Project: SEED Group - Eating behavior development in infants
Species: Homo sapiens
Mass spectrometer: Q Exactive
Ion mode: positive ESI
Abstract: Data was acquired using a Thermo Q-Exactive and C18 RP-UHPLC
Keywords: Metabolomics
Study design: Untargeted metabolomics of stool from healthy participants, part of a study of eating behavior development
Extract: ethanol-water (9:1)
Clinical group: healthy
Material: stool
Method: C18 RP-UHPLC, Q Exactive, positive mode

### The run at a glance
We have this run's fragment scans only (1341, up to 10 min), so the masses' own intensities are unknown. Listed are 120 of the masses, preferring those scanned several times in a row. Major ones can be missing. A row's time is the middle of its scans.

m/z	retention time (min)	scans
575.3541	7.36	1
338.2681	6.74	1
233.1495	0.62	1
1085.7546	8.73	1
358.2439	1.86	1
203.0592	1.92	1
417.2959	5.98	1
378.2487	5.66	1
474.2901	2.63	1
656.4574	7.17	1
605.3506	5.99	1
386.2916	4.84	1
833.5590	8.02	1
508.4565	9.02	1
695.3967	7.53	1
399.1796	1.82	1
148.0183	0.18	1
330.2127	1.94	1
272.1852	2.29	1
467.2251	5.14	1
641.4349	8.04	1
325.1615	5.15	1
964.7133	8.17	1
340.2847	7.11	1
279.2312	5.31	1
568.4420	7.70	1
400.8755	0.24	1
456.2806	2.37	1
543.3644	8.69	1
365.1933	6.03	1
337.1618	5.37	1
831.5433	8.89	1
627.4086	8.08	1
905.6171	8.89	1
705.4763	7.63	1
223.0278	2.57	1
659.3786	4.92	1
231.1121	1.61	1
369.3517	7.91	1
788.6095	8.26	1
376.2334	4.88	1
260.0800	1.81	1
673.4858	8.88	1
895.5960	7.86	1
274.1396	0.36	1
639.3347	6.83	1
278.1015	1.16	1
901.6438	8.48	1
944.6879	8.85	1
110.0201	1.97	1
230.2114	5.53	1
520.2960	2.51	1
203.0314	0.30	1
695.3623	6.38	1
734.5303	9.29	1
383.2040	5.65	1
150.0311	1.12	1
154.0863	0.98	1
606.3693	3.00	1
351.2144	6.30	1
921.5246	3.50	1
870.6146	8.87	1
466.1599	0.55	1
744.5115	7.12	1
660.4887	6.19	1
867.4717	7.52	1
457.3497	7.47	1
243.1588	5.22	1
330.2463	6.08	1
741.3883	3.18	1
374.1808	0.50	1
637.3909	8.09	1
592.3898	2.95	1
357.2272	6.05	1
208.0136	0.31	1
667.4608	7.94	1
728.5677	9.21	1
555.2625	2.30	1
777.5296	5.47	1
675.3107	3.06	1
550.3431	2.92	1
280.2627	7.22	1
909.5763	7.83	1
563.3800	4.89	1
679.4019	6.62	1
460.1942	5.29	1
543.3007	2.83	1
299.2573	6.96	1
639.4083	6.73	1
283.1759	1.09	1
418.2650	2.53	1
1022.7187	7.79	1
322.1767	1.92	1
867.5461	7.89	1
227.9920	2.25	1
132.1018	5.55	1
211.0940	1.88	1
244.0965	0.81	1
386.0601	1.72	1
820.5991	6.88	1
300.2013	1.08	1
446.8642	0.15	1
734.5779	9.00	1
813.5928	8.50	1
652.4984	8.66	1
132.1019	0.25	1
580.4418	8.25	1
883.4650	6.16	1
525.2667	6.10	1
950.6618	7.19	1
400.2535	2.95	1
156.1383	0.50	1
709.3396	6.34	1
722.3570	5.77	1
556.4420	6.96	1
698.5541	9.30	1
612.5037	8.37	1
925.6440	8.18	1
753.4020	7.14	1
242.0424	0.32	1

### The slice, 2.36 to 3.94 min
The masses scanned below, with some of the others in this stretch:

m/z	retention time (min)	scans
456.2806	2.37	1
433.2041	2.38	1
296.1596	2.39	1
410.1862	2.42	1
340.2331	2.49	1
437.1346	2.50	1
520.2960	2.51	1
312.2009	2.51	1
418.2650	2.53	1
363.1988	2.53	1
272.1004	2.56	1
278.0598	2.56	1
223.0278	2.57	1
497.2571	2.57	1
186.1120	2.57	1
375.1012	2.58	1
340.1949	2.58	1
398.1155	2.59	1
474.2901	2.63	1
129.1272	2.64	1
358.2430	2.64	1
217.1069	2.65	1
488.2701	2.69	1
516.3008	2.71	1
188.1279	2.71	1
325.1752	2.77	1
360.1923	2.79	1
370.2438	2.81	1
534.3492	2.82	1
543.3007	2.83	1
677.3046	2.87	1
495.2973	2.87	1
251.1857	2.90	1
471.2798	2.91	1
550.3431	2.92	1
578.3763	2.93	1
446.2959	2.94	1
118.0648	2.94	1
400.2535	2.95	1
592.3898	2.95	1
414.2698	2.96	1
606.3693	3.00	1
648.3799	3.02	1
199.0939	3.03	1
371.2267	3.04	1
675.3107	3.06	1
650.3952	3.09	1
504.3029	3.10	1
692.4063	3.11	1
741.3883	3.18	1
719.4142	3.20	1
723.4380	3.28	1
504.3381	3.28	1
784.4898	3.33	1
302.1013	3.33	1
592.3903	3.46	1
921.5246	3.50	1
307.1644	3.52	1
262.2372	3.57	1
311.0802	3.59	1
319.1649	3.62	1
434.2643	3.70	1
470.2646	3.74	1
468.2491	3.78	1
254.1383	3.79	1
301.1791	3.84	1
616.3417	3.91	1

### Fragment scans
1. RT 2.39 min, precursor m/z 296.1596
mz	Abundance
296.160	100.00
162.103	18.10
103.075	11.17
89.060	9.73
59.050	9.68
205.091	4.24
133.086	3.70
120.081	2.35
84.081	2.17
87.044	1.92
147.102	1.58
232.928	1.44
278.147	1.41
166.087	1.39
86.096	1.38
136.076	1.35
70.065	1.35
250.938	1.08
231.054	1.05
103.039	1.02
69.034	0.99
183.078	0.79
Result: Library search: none. Formula candidates: C14H22N3O4+ 0.85. The first would be C14H21N3O4 as [M+H]+. Under C14H22N3O4+: assigned product ions: 166.087 C9H12NO2+, 162.103 C9H12N3+, 147.102 C7H15O3+, 136.076 C8H10NO+, 120.081 C8H10N+, 103.075 C5H11O2+, 103.039 C4H7O3+, 87.044 C4H7O2+, 86.096 C5H12N+, 84.081 C5H10N+, 70.065 C4H8N+, 69.034 C4H5O+, 59.050 C3H7O+.

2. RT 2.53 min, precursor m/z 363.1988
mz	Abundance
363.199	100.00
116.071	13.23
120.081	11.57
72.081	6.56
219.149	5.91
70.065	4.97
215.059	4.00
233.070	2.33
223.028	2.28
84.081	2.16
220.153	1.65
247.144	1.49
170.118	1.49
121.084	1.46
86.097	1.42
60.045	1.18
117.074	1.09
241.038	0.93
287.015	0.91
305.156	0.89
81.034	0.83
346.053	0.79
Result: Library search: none. No confident formula. Low-mass fragments fit 120.081 C8H10N+, 116.071 C5H10NO2+, 86.097 C5H12N+, 84.081 C5H10N+, 81.034 C5H5O+, 72.081 C4H10N+, 70.065 C4H8N+, 60.045 C2H6NO+.

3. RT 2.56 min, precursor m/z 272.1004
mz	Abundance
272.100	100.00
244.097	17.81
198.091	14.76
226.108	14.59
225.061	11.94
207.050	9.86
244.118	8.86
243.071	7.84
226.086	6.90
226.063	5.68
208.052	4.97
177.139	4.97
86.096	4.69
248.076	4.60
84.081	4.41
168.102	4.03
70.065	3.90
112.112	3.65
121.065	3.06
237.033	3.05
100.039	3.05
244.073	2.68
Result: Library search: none. No confident formula. Low-mass fragments fit 121.065 C8H9O+, 100.039 C4H6NO2+, 86.096 C5H12N+, 84.081 C5H10N+, 70.065 C4H8N+.

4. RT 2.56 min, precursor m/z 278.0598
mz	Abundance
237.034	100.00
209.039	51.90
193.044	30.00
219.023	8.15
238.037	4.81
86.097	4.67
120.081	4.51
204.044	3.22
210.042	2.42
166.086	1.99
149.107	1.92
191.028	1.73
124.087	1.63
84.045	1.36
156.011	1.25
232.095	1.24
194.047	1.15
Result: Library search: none. Formula candidates: C12H12N3O3S+ 0.76. The first would be C12H11N3O3S as [M+H]+. Under C12H12N3O3S+: assigned ions: 237.034 C10H9N2O3S+, 219.023 C10H7N2O2S+, 209.039 C9H9N2O2S+, 193.044 C9H9N2OS+, 120.081 C8H10N+.

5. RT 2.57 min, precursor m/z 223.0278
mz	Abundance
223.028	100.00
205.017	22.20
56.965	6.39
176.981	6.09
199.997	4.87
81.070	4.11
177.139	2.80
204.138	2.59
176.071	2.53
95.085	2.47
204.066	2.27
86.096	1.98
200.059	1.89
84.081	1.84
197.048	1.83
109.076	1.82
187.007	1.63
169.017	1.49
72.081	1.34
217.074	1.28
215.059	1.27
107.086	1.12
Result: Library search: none. Formula candidates: C7H11O6S+ 0.22. Neutral losses: H2O to 205.017. Low-mass fragments fit 81.070 C6H9+.

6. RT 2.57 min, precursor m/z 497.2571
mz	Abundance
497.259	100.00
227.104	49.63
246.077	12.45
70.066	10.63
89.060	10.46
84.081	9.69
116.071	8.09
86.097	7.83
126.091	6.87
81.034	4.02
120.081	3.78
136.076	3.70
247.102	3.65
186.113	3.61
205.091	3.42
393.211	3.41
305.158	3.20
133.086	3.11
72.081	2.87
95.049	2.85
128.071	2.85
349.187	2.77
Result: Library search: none. No confident formula. Low-mass fragments fit 136.076 C8H10NO+, 128.071 C6H10NO2+, 120.081 C8H10N+, 116.071 C5H10NO2+, 95.049 C6H7O+, 89.060 C4H9O2+, 86.097 C5H12N+, 84.081 C5H10N+, 81.034 C5H5O+, 72.081 C4H10N+, 70.066 C4H8N+.

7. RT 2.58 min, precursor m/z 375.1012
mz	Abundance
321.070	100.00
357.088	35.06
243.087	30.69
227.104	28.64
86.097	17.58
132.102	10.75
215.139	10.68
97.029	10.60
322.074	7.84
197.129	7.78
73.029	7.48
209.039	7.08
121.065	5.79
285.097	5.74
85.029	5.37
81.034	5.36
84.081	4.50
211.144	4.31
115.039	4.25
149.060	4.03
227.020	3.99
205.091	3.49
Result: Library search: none. No confident formula. Neutral losses: 3 H2O to 321.070. Low-mass fragments fit 132.102 C6H14NO2+, 97.029 C5H5O2+, 86.097 C5H12N+, 85.029 C4H5O2+, 81.034 C5H5O+, 73.029 C3H5O2+.

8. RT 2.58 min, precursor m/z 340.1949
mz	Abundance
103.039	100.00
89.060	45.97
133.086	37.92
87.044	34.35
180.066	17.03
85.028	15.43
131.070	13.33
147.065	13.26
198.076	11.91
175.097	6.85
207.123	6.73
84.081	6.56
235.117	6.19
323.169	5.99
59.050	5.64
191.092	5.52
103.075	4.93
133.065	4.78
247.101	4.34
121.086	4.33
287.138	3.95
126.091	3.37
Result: [M+NH4]+ of C14H26O8; best candidate, uncertain: 1,4,7,10,13,16,19-heptaoxacyclohenicosan-2-one, O=C1COCCOCCOCCOCCOCCOCCO1.
Possible structures for C14H26O8 [M+NH4]+ (probability): 1,4,7,10,13,16,19-heptaoxacyclohenicosan-2-one, O=C1COCCOCCOCCOCCOCCOCCO1 (0.62) | something else (0.38)
Peaks: 323.169 = C14H27O8+ loss of NH3 | 235.117 = C10H19O6+ | 207.123 = C9H19O5+ | 191.092 = C8H15O5+ | 180.066 = C9H10NO3+ | 175.097 = C8H15O4+ | 147.065 = C6H11O4+ | 133.065 = C9H9O+ | 131.070 = C6H11O3+ | 121.086 = C5H13O3+ | 103.075 = C5H11O2+ | 103.039 = C4H7O3+ | 89.060 = C4H9O2+ | 87.044 = C4H7O2+ | 85.028 = C4H5O2+ | 59.050 = C3H7O+

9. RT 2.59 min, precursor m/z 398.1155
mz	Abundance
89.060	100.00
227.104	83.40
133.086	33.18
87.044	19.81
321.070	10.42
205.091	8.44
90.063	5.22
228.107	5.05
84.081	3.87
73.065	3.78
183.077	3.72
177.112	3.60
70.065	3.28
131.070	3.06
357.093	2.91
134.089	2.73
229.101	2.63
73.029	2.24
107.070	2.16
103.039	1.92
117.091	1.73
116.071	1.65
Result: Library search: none. No confident formula. Low-mass fragments fit 89.060 C4H9O2+, 87.044 C4H7O2+.

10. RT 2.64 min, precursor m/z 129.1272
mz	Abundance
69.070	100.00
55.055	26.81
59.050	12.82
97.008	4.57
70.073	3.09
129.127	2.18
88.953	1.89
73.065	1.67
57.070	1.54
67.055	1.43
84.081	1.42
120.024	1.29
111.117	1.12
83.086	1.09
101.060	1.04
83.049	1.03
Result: Ion C8H17O+, likely [M+H]+ of C8H16O; structure open.
Peaks: 129.127 = precursor | 69.070 = C5H9+ loss of C3H8O | 59.050 = C3H7O+ loss of C5H10 | 55.055 = C4H7+ loss of C4H10O

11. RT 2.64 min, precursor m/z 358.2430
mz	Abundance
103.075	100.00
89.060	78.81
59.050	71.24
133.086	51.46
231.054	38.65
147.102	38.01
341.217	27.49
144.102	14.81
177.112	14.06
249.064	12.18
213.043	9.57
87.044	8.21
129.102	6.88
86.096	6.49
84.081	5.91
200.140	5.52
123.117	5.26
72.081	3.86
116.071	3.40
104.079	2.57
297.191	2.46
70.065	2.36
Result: Likely COCCOCCOCCOCCOCCOCCOCCO (C15H32O8, [M+NH4]+). Likely class: Organooxygen compounds.
Possible structures for C15H32O8 [M+NH4]+ (probability): COCCOCCOCCOCCOCCOCCOCCO (0.77) | something else (0.23)
Peaks: 341.217 = C15H33O8+ loss of NH3 | 177.112 = C8H17O4+ | 147.102 = C7H15O3+ | 123.117 = C9H15+ | 103.075 = C5H11O2+ | 89.060 = C4H9O2+ | 87.044 = C4H7O2+ | 59.050 = C3H7O+

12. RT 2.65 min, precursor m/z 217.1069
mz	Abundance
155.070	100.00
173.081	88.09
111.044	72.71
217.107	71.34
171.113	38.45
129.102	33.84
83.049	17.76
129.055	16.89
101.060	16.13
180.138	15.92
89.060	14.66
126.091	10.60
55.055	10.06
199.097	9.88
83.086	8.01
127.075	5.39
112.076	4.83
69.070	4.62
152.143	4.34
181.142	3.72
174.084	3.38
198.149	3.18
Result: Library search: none. No confident formula. Neutral losses: C6H10O5 to 55.055. Low-mass fragments fit 127.075 C7H11O2+, 89.060 C4H9O2+, 83.086 C6H11+, 83.049 C5H7O+, 55.055 C4H7+.

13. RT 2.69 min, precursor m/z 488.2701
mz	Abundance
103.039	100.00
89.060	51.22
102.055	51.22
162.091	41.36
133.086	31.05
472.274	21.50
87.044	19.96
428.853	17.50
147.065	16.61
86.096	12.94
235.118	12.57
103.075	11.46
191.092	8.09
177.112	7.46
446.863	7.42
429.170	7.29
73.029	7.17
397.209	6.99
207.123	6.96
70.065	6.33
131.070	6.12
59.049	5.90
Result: Ion formula probably C20H42NO12+.
Peaks: 397.209 = C17H33O10+ loss of C3H9NO2 | 235.118 = C10H19O6+ | 207.123 = C9H19O5+ | 191.092 = C8H15O5+ | 177.112 = C8H17O4+ | 162.091 = C10H12NO+ | 147.065 = C6H11O4+ | 131.070 = C6H11O3+ | 103.075 = C5H11O2+ | 103.039 = C4H7O3+ | 89.060 = C4H9O2+ | 87.044 = C4H7O2+ | 73.029 = C3H5O2+ | 59.049 = C3H7O+

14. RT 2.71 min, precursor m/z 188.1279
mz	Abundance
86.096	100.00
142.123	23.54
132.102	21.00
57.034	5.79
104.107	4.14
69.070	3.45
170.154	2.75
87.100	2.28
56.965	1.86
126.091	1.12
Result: Level 3: related to the [M+H]+ ion of Leu-C7:0, CCCCCCC(=O)NC(CC(C)C)C(=O)O, with -C4H8 (-56.0626 Da). Formula C9H17NO3, [M+H]+. Treat the relationship as a lead only.
Peaks: 142.123 = C8H16NO+ loss of CH2O2 | 132.102 = C6H14NO2+ loss of C3H4O | 86.096 = C5H12N+ | 69.070 = C5H9+ | 57.034 = C3H5O+

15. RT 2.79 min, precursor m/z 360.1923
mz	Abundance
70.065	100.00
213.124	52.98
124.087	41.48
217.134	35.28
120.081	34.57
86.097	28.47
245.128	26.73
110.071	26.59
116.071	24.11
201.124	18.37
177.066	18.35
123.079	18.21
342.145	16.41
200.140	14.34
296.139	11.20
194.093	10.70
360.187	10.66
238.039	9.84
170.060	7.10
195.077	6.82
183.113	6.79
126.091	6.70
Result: Ion C19H26N3O4+, likely [M+H]+ of C19H25N3O4; structure open.
Possible structures for C19H25N3O4 [M+H]+ (probability): Phe-Pro-Pro, NC(Cc1ccccc1)C(=O)N1CCCC1C(=O)N1CCCC1C(=O)O (0.49) | Pro-Phe-Pro, O=C(NC(Cc1ccccc1)C(=O)N1CCCC1C(=O)O)C1CCCN1 (0.08) | something else (0.43)
Peaks: 296.139 = C17H18N3O2+ | 245.128 = C14H17N2O2+ | 217.134 = C13H17N2O+ | 213.124 = C10H17N2O3+ | 201.124 = C9H17N2O3+ | 200.140 = C9H18N3O2+ | 195.077 = C9H11N2O3+ | 194.093 = C9H12N3O2+ | 183.113 = C9H15N2O2+ | 177.066 = C9H9N2O2+ | 170.060 = C11H8NO+ | 124.087 = C6H10N3+ | 123.079 = C6H9N3+• | 120.081 = C8H10N+ | 116.071 = C5H10NO2+ | 110.071 = C5H8N3+ | 86.097 = C5H12N+ | 70.065 = C4H8N+

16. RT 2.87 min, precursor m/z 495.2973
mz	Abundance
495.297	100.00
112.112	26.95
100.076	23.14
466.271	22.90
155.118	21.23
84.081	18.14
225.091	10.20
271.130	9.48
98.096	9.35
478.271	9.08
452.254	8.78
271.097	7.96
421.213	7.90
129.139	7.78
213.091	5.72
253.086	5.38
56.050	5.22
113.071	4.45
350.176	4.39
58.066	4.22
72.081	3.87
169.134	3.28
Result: Ion C28H39N4O4+, likely [M+H]+ of C28H38N4O4; structure open.
Possible structures for C28H38N4O4 [M+H]+ (probability): O=C1CC2NCCCNCCCCN(CCCN1)C(=O)CCc1ccc(O)c(c1)Oc1ccc2cc1 (in silico) (0.18) | something else (0.82)
Peaks: 495.297 = precursor | 478.271 = C28H36N3O4+ loss of NH3 | 466.271 = C27H36N3O4+ loss of CH3N | 452.254 = C26H34N3O4+ loss of C2H5N | 421.213 = C25H29N2O4+ loss of C3H10N2 | 350.176 = C22H24NO3+ | 271.130 = C15H17N3O2+• | 253.086 = C16H13O3+ | 225.091 = C15H13O2+ | 213.091 = C14H13O2+ | 169.134 = C9H17N2O+ | 155.118 = C8H15N2O+ | 129.139 = C7H17N2+ | 113.071 = C5H9N2O+ | 112.112 = C7H14N+ | 100.076 = C5H10NO+ | 98.096 = C6H12N+ | 84.081 = C5H10N+ | 72.081 = C4H10N+ | 58.066 = C3H8N+ | 56.050 = C3H6N+

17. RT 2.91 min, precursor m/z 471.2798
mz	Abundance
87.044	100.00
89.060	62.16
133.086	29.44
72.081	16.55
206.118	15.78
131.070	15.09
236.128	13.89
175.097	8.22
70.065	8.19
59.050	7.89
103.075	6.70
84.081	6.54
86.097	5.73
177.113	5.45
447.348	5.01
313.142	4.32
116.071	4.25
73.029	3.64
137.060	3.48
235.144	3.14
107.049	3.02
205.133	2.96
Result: Ion formula probably C21H43O11+.
Peaks: 177.113 = C8H17O4+ | 175.097 = C8H15O4+ | 131.070 = C6H11O3+ | 103.075 = C5H11O2+ | 89.060 = C4H9O2+ | 87.044 = C4H7O2+ | 59.050 = C3H7O+

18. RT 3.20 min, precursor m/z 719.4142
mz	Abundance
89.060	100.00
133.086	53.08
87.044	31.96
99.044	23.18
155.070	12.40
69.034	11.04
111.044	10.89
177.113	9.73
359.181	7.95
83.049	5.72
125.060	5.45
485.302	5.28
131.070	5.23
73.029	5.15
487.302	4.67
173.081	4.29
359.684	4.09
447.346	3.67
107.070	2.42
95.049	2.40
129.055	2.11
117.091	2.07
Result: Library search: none. Formula candidates: C43H59O9+ 0.56. The first would be C43H58O9 as [M+H]+. Under C43H59O9+: assigned product ions: 485.302 C33H41O3+, 359.181 C28H23+, 173.081 C8H13O4+, 155.070 C8H11O3+, 131.070 C6H11O3+, 125.060 C7H9O2+, 111.044 C6H7O2+, 99.044 C5H7O2+, 87.044 C4H7O2+, 83.049 C5H7O+, 73.029 C3H5O2+, 69.034 C4H5O+.

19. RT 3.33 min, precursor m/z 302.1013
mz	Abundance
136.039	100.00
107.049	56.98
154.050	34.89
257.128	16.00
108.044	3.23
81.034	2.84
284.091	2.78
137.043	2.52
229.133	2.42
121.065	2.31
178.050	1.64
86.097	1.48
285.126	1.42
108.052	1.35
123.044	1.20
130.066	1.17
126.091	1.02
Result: Ion C16H16NO5+, likely [M+H]+ of C16H15NO5; structure open. Likely class: Benzene and substituted derivatives.
Peaks: 154.050 = C7H8NO3+ | 136.039 = C7H6NO2+ | 107.049 = C7H7O+

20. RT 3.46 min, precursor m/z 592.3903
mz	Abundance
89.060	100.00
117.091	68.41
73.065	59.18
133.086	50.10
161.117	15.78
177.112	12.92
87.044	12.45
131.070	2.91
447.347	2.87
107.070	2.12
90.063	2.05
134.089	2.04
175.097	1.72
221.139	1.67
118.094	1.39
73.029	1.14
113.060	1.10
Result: [M+NH4]+ of C26H54O13; best candidate, uncertain: CCOCCOCCOCCOCCOCCOCCOCCOCCOCCOCCOCCOCCO. Likely class: Organooxygen compounds.
Possible structures for C26H54O13 [M+NH4]+ (probability): CCOCCOCCOCCOCCOCCOCCOCCOCCOCCOCCOCCOCCO (0.62) | something else (0.38)
Peaks: 177.112 = C8H17O4+ | 161.117 = C8H17O3+ | 117.091 = C6H13O2+ | 89.060 = C4H9O2+ | 87.044 = C4H7O2+ | 73.065 = C4H9O+

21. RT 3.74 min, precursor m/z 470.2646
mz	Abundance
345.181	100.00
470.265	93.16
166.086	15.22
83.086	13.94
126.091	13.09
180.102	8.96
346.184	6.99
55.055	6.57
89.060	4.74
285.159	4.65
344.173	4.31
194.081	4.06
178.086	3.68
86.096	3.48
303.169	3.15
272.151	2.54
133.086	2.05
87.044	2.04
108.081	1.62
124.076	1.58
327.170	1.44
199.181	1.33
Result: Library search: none. Formula candidates: C26H36N3O5+ 0.30. Low-mass fragments fit 83.086 C6H11+, 55.055 C4H7+.

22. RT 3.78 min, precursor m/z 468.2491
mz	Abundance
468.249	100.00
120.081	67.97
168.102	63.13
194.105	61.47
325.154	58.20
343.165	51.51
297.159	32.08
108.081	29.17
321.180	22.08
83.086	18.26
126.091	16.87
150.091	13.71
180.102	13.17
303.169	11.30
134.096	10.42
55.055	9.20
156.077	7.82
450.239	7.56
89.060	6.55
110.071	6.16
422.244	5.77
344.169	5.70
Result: Ion formula probably C26H34N3O5+.
Peaks: 468.249 = precursor | 450.239 = C26H32N3O4+ loss of H2O | 422.244 = C25H32N3O3+ loss of CH2O2 | 343.165 = C19H23N2O4+ | 325.154 = C19H21N2O3+ | 321.180 = C17H25N2O4+ | 303.169 = C17H23N2O3+ | 297.159 = C18H21N2O2+ | 194.105 = C10H14N2O2+• | 180.102 = C10H14NO2+ | 168.102 = C9H14NO2+ | 156.077 = C6H10N3O2+ | 150.091 = C9H12NO+ | 134.096 = C9H12N+ | 126.091 = C7H12NO+ | 120.081 = C8H10N+ | 110.071 = C5H8N3+ | 108.081 = C7H10N+ | 83.086 = C6H11+ | 55.055 = C4H7+

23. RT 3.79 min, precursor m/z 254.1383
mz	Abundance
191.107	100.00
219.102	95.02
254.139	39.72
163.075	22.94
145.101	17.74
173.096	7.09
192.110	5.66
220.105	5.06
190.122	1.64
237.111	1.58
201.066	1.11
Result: Composition C13H20NO4+; not identified further. Likely class: Phenylpropanoic acids.
Peaks: 254.139 = precursor | 219.102 = C13H15O3+ loss of H2O + NH3 | 191.107 = C12H15O2+ loss of CH5NO2 | 173.096 = C12H13O+ | 163.075 = C10H11O2+ loss of C3H9NO2 | 145.101 = C11H13+

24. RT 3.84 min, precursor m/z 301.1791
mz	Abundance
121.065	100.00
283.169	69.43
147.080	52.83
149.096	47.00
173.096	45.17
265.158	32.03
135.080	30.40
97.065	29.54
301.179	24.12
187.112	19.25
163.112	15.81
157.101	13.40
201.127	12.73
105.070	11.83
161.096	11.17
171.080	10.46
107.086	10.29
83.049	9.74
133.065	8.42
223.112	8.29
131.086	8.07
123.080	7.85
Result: Ion C19H25O3+, likely [M+H]+ of C19H24O3; structure open. Likely class: Steroids and steroid derivatives.
Possible structures for C19H24O3 [M+H]+ (probability): CC12C=CC(=O)C=C1CCC1C2C(O)CC2(C)C(=O)CCC12 (0.15) | CC12C=CC(=O)CC1=CC(O)C1C2CCC2(C)C(=O)CCC12 (0.04) | CC12C=CC(=O)C=C1CCC1C2CC(O)C2(C)C(=O)CCC12 (0.03) | 14-Hydroxyandrosta-1,4-diene-3,17-dione, CC12C=CC(=O)C=C1CCC1C2CCC2(C)C(=O)CCC12O (0.03) | something else (0.75)
Peaks: 301.179 = precursor | 283.169 = C19H23O2+ loss of H2O | 265.158 = C19H21O+ loss of 2 H2O | 223.112 = C16H15O+ | 201.127 = C14H17O+ | 187.112 = C13H15O+ | 173.096 = C12H13O+ | 171.080 = C12H11O+ | 163.112 = C11H15O+ | 161.096 = C11H13O+ | 157.101 = C12H13+ | 149.096 = C10H13O+ | 147.080 = C10H11O+ | 135.080 = C9H11O+ | 133.065 = C9H9O+ | 131.086 = C10H11+ | 123.080 = C8H11O+ | 121.065 = C8H9O+ | 107.086 = C8H11+ | 105.070 = C8H9+ | 97.065 = C6H9O+ | 83.049 = C5H7O+

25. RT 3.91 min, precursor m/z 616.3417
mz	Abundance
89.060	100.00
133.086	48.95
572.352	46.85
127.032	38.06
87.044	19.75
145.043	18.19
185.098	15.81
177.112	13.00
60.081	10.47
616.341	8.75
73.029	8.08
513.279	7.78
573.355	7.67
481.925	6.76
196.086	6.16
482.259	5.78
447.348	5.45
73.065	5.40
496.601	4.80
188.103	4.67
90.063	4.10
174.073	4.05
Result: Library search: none. No confident formula. Neutral losses: CO2 to 572.352. Low-mass fragments fit 89.060 C4H9O2+, 87.044 C4H7O2+, 73.065 C4H9O+, 73.029 C3H5O2+, 60.081 C3H10N+.

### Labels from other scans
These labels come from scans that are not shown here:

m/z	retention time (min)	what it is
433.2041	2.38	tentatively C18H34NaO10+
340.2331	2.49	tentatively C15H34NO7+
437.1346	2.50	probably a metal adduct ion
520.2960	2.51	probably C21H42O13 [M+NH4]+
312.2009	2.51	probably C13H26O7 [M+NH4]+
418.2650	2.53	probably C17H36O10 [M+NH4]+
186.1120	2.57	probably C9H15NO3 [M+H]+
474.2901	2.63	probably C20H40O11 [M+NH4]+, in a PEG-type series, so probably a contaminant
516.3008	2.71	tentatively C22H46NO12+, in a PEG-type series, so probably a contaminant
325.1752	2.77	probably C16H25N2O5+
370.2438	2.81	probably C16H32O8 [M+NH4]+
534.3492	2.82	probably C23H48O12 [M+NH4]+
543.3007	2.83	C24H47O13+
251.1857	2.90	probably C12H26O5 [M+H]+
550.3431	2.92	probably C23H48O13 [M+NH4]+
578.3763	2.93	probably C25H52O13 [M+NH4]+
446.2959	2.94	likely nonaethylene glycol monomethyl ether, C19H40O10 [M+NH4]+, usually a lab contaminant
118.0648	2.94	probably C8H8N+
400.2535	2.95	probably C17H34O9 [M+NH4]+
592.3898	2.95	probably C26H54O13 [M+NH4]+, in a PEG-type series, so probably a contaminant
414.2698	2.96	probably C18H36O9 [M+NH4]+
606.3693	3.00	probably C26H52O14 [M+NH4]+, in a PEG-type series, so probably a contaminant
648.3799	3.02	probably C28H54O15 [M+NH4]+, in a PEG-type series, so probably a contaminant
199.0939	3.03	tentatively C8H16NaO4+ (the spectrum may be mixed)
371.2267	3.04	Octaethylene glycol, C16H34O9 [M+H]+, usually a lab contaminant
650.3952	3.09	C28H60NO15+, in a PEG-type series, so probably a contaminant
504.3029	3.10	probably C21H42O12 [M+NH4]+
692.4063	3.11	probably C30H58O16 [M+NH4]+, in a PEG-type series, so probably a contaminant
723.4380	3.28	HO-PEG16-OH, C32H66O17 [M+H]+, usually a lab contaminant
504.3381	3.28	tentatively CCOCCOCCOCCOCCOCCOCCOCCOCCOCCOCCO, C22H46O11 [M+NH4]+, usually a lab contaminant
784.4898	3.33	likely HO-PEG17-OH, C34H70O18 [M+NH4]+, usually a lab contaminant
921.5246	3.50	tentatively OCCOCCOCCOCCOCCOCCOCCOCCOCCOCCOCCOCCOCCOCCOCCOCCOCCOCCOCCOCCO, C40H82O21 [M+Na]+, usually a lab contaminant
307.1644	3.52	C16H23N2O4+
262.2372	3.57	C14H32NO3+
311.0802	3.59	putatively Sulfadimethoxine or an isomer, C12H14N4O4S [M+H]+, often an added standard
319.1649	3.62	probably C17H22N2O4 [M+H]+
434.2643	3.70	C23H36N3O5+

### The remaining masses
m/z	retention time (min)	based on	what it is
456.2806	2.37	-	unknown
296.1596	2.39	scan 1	unknown
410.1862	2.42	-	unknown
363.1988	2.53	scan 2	unknown
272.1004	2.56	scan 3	unknown
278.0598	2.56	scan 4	unknown
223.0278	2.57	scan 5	unknown
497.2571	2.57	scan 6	unknown
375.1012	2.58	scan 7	unknown
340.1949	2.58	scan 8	tentatively 1,4,7,10,13,16,19-heptaoxacyclohenicosan-2-one, C14H26O8 [M+NH4]+, usually a lab contaminant
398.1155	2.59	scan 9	unknown
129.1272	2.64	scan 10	probably C8H16O [M+H]+
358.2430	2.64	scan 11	likely COCCOCCOCCOCCOCCOCCOCCO, C15H32O8 [M+NH4]+, usually a lab contaminant
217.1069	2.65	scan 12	unknown
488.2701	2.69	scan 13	tentatively C20H42NO12+
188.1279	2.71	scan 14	probably C9H17NO3 [M+H]+
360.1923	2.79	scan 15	probably C19H25N3O4 [M+H]+
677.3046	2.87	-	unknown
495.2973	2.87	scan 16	probably C28H38N4O4 [M+H]+
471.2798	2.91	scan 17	tentatively C21H43O11+
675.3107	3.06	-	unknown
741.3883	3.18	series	likely a PEG-type polymer or detergent, in a series 44.026 Da apart in neutral mass
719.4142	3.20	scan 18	unknown
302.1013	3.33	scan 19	probably C16H15NO5 [M+H]+
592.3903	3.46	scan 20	tentatively CCOCCOCCOCCOCCOCCOCCOCCOCCOCCOCCOCCOCCO, C26H54O13 [M+NH4]+, usually a lab contaminant
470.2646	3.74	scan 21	unknown
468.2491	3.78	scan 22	tentatively C26H34N3O5+
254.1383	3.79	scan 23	C13H20NO4+
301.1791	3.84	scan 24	probably C19H24O3 [M+H]+
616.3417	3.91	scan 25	unknown